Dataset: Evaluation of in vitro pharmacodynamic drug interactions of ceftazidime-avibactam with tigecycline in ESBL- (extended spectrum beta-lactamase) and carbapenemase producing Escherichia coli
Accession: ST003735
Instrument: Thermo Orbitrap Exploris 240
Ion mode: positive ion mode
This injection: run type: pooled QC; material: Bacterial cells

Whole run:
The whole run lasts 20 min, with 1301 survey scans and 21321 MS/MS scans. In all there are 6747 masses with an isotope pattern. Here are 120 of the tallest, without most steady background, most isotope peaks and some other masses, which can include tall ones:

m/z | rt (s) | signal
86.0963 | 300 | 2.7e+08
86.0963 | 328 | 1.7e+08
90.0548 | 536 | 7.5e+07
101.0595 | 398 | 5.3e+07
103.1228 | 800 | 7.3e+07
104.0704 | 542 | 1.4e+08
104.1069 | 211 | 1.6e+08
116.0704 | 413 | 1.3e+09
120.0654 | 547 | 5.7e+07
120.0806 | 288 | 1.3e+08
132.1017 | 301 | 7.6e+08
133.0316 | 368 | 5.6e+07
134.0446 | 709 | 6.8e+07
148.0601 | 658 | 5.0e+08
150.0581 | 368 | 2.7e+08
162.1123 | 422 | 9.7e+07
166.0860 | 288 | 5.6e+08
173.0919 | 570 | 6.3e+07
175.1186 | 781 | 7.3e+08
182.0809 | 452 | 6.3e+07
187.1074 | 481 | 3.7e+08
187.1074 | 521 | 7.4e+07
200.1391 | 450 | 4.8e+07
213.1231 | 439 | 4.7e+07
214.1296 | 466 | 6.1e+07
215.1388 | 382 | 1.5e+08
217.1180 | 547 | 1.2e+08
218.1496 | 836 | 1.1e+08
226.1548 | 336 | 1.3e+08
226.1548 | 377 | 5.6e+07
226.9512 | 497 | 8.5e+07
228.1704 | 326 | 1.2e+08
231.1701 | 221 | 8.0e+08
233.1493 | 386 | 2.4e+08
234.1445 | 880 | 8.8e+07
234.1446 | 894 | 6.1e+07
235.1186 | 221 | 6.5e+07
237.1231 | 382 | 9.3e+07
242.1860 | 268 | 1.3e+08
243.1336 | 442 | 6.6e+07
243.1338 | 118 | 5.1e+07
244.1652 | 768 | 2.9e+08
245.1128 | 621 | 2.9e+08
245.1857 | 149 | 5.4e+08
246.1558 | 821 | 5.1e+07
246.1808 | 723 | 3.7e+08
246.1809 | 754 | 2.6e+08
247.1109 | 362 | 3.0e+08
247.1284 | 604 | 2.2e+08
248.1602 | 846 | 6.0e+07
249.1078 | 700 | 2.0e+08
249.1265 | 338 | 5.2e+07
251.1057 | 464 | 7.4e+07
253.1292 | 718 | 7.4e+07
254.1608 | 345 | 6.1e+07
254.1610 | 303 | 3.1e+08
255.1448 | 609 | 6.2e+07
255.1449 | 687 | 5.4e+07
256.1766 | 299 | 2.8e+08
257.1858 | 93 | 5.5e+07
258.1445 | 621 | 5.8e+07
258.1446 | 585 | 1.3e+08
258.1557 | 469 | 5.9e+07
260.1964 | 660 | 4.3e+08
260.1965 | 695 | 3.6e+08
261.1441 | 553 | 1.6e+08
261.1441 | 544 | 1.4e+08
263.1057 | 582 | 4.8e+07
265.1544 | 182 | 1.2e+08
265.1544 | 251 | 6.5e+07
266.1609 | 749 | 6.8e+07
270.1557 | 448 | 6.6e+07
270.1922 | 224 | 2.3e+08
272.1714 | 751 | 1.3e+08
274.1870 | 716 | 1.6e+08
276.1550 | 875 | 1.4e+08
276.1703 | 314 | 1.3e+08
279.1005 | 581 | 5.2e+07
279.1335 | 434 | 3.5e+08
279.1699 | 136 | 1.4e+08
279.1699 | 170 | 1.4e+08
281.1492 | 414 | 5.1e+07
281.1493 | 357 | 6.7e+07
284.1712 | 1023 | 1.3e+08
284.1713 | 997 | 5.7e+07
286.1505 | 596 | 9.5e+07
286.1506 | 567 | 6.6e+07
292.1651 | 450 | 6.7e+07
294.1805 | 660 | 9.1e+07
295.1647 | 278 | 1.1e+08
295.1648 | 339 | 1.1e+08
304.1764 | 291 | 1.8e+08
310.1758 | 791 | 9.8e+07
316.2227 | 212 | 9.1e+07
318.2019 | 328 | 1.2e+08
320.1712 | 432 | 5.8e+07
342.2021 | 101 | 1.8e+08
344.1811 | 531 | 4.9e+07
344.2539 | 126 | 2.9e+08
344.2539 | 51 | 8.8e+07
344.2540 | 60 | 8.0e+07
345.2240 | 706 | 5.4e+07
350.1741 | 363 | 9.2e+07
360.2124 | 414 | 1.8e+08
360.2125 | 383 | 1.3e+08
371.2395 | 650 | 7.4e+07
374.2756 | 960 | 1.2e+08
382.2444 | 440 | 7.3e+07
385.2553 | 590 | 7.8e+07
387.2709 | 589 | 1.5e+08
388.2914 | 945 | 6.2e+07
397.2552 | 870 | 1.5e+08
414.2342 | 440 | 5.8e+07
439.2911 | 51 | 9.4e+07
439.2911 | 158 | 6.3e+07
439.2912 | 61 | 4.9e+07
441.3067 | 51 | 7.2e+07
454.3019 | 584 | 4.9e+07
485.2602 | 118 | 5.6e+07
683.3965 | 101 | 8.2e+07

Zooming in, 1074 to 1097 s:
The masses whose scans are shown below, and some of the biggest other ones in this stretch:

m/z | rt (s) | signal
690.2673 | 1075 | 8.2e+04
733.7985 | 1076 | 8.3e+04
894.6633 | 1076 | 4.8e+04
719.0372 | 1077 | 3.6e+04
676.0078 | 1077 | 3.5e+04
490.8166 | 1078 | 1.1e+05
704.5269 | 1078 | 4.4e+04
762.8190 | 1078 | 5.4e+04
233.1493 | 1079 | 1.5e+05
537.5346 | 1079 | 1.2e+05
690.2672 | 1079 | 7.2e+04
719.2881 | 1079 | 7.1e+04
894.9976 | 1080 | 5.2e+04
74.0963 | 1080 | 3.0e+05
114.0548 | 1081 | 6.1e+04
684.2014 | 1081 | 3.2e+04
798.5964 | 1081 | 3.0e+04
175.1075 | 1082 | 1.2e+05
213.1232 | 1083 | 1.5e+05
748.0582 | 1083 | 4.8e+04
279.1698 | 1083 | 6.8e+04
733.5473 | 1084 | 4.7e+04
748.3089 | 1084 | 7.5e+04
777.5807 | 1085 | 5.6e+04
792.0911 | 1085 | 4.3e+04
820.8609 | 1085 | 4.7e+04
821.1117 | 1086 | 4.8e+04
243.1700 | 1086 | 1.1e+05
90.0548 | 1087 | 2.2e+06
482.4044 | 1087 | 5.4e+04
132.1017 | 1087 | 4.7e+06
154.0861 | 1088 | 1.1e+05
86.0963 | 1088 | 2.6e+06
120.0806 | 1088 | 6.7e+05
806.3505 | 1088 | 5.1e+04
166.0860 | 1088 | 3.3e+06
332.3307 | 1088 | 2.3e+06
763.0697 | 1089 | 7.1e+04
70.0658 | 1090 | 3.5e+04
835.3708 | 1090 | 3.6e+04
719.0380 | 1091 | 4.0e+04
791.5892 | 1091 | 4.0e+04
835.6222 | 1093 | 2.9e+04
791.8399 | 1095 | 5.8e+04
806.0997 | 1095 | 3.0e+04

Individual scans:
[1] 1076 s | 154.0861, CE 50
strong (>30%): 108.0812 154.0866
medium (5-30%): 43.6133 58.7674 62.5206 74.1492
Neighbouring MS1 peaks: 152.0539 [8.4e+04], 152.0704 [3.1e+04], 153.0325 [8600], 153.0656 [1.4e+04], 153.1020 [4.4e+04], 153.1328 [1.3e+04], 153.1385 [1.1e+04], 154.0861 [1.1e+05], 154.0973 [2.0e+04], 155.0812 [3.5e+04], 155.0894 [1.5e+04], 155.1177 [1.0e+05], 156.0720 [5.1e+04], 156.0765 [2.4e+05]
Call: Composition C8H12NO2+; not identified further. A better scan would help confirm this.

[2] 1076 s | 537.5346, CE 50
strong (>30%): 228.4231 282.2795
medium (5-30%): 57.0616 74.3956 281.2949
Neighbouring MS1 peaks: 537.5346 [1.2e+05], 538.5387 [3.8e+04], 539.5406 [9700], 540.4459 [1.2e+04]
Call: Composition C34H69N2O2+; not identified further. Confidence 0.99. Class: Fatty Acyls.
Peak formulas, by exact mass: 281.2949 C18H37N2+ | 282.2795 C18H36NO+

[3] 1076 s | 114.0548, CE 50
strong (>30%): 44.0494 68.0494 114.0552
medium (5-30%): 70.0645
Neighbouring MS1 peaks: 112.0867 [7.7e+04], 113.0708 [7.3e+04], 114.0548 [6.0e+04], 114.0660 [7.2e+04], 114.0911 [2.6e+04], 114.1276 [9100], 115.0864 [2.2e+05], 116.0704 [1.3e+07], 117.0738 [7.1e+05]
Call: Likely formula C5H7NO2 ([M+H]+, ion C5H8NO2+). Confidence 0.80. The spectrum may be mixed.
Peak formulas, by exact mass: 44.0494 C2H6N+ (C3H2O2 lost) | 68.0494 C4H6N+ (CH2O2 lost) | 70.0645 C4H8N+ (CO2 lost) | 114.0552 precursor

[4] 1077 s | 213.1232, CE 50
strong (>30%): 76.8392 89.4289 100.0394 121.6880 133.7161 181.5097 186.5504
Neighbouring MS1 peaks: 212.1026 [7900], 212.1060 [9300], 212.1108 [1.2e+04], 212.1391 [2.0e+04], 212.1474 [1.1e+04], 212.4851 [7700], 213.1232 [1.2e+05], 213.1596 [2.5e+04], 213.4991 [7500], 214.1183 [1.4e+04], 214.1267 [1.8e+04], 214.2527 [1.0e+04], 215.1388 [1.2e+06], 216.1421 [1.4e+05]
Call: Composition C10H17N2O3+; not identified further. A better scan would help confirm this. Some main peaks are unassigned, so the spectrum may be mixed.

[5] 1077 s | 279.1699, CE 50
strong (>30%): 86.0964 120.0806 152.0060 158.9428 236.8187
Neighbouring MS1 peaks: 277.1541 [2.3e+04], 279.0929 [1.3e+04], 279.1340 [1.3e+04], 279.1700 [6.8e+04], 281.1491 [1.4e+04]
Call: Likely formula C15H22N2O3 ([M+H]+, ion C15H23N2O3+). Confidence 0.78. Class: Carboxylic acids and derivatives.
Peak formulas, by exact mass: 86.0964 C5H12N+ (C10H11NO3 lost) | 120.0806 C8H10N+ (C7H13NO3 lost)
Candidates for C15H22N2O3 [M+H]+, with the chance of each: H-Leu-Phe-OH, CC(C)CC(N)C(=O)NC(Cc1ccccc1)C(=O)O 0.10 | other 0.90

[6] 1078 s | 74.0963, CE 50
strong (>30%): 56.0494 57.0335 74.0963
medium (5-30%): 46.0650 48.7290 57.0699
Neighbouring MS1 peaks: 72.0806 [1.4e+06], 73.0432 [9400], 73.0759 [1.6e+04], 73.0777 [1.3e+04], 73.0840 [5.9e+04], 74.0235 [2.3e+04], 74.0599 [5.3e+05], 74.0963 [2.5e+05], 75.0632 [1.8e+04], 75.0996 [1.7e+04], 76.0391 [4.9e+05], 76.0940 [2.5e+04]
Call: Likely formula C4H11N ([M+H]+, ion C4H12N+). The spectrum may be mixed.

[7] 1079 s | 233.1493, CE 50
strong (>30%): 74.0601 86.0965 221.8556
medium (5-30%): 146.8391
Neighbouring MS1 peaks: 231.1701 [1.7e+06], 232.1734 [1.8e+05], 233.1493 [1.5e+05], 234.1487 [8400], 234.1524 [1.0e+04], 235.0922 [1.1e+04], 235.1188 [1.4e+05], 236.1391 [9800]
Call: Likely formula C10H20N2O4 ([M+H]+, ion C10H21N2O4+). Confidence 0.82.
Peak formulas, by exact mass: 74.0601 C3H8NO+ (C7H13NO3 lost) | 86.0965 C5H12N+ (C5H9NO4 lost)

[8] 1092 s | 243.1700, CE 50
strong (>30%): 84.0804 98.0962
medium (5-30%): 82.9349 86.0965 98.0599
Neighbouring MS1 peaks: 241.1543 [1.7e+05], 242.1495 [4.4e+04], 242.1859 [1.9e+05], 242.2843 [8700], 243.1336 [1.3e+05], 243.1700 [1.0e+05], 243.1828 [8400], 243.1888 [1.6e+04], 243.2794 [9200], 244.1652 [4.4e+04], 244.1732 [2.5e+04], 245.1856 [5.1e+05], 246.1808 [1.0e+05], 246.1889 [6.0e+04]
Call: Composition C12H23N2O3+; not identified further. Confidence 1.00.
Peak formulas, by exact mass: 84.0804 C5H10N+ (C7H13NO3 lost) | 86.0965 C5H12N+ (C7H11NO3 lost) | 98.0599 C5H8NO+ (C7H15NO2 lost) | 98.0962 C6H12N+ (C6H11NO3 lost)

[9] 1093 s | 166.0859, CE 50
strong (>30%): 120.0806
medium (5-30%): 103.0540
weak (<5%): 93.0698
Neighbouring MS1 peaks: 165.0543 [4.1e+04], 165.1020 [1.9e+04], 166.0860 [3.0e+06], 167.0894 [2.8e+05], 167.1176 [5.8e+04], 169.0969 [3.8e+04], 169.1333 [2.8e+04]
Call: [M+H]+ of Phenylalanine (C9H11NO2); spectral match. NC(Cc1ccccc1)C(=O)O.
Peak formulas, by exact mass: 93.0698 C7H9+ (C2H3NO2 lost) | 103.0540 C8H7+ (CH5NO2 lost) | 120.0806 C8H10N+ (CH2O2 lost)

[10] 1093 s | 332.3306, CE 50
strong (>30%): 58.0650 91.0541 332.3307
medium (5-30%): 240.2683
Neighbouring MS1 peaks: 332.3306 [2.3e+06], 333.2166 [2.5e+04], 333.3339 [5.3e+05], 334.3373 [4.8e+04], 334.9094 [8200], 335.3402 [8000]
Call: Composition C23H42N+; not identified further. Confidence 1.00. Class: Benzene and substituted derivatives.
Peak formulas, by exact mass: 58.0650 C3H8N+ | 91.0541 C7H7+ | 240.2683 C16H34N+ (C7H8 lost) | 332.3307 precursor

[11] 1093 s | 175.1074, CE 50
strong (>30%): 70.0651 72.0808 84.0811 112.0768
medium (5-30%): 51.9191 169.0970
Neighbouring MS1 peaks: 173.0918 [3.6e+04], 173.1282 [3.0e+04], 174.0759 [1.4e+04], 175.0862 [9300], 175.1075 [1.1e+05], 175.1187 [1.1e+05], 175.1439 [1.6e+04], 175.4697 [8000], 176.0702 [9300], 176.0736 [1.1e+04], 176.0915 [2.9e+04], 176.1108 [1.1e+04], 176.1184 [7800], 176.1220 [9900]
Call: Composition C7H15N2O3+; not identified further. Confidence 0.99. Class: Carboxylic acids and derivatives.
Peak formulas, by exact mass: 70.0651 C4H8N+ (C3H7NO3 lost) | 72.0808 C4H10N+ (C3H5NO3 lost) | 84.0811 C5H10N+ (C2H5NO3 lost)
Candidates for C7H14N2O3 [M+H]+, with the chance of each: N-epsilon-Formyl-L-lysine, NC(CCCCNC=O)C(=O)O 0.19 | other 0.81

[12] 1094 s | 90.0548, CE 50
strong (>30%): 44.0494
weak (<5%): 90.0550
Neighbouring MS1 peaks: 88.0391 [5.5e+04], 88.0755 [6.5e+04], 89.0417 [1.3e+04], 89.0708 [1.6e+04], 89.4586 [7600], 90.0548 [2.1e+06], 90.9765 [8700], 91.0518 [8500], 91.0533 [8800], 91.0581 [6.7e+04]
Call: Composition C3H8NO2+; not identified further. Confidence 1.00.
Peak formulas, by exact mass: 44.0494 C2H6N+ (CH2O2 lost) | 90.0550 precursor

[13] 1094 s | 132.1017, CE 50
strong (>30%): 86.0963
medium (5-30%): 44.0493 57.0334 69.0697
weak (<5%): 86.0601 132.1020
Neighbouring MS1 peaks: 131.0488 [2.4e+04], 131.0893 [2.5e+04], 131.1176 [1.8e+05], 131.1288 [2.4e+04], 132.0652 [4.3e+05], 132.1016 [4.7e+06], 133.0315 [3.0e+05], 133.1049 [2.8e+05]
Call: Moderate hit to Leucine, CC(C)CC(N)C(=O)O; C6H13NO2 as [M+H]+. The formula is firmer than the structure. Alternative with the same formula: Norleucine (CCCCC(N)C(=O)O).
Peak formulas, by exact mass: 44.0493 C2H6N+ (C4H8O2 lost) | 69.0697 C5H9+ (CH5NO2 lost) | 86.0963 C5H12N+ (CH2O2 lost) | 132.1020 precursor

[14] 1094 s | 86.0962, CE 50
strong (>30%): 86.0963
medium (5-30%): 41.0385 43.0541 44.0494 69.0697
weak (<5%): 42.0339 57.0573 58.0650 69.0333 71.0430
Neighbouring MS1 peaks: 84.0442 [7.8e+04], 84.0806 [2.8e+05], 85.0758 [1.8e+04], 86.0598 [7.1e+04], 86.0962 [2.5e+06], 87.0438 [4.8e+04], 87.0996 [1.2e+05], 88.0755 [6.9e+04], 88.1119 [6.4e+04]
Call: Composition C5H12N+; not identified further. May be an in-source fragment. Confidence 1.00.
Peak formulas, by exact mass: 41.0385 C3H5+ (C2H7N lost) | 42.0339 C2H4N+ (C3H8 lost) | 43.0541 C3H7+ (C2H5N lost) | 44.0494 C2H6N+ (C3H6 lost) | 58.0650 C3H8N+ (C2H4 lost) | 69.0697 C5H9+ (NH3 lost) | 86.0963 precursor

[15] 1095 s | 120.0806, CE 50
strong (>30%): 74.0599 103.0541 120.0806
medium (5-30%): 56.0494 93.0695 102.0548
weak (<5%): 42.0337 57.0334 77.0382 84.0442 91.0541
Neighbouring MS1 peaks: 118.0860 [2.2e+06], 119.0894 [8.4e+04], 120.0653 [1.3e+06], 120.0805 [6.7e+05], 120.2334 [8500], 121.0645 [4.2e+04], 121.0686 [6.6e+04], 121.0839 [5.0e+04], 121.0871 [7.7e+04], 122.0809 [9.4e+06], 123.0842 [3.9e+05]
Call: Composition C8H10N+; not identified further. May be an in-source fragment. Confidence 1.00.
Peak formulas, by exact mass: 42.0337 C2H4N+ (C6H6 lost) | 56.0494 C3H6N+ (C5H4 lost) | 77.0382 C6H5+ (C2H5N lost) | 91.0541 C7H7+ (CH3N lost) | 93.0695 C7H9+ (HCN lost) | 103.0541 C8H7+ (NH3 lost) | 120.0806 precursor

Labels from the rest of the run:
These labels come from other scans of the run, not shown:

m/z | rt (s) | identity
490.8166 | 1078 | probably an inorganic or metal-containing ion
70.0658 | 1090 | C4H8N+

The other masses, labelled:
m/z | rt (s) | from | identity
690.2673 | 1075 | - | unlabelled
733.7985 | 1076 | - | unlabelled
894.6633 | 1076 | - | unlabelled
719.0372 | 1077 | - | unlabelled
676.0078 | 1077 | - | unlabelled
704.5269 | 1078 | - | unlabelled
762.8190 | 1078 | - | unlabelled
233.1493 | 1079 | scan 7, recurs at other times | probably C10H20N2O4 [M+H]+ (perhaps background, or a peak's tail)
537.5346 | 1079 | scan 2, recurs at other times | C34H69N2O2+ (perhaps background, or a peak's tail)
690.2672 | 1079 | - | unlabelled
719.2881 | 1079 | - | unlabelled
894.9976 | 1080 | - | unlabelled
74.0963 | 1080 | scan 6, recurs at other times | probably C4H11N [M+H]+ (the spectrum may be mixed) (perhaps background, or a peak's tail)
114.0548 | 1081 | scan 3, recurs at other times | probably C5H7NO2 [M+H]+ (the spectrum may be mixed) (perhaps background, or a peak's tail)
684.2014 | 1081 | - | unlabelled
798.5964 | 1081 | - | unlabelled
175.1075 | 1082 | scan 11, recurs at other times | C7H15N2O3+ (perhaps background, or a peak's tail)
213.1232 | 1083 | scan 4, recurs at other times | probably C10H17N2O3+ (the spectrum may be mixed) (perhaps background, or a peak's tail)
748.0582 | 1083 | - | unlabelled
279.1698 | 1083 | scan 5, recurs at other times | probably C15H22N2O3 [M+H]+ (perhaps background, or a peak's tail)
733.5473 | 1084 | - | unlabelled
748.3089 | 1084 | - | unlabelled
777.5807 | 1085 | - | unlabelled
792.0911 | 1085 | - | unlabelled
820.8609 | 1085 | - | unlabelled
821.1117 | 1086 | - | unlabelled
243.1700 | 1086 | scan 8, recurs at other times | C12H23N2O3+ (perhaps background, or a peak's tail)
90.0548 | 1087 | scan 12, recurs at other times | C3H8NO2+ (perhaps background, or a peak's tail)
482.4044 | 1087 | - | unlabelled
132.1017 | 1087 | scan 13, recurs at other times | tentatively Leucine or an isomer, C6H13NO2 [M+H]+ (perhaps background, or a peak's tail)
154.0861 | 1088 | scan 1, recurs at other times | probably C8H12NO2+ (perhaps background, or a peak's tail)
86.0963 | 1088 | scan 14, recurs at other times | C5H12N+ (perhaps background, or a peak's tail)
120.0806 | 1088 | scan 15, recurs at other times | C8H10N+ (perhaps background, or a peak's tail)
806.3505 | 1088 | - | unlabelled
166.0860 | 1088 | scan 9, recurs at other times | putatively Phenylalanine, C9H11NO2 [M+H]+ (perhaps background, or a peak's tail)
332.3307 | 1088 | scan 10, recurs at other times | C23H42N+ (perhaps background, or a peak's tail)
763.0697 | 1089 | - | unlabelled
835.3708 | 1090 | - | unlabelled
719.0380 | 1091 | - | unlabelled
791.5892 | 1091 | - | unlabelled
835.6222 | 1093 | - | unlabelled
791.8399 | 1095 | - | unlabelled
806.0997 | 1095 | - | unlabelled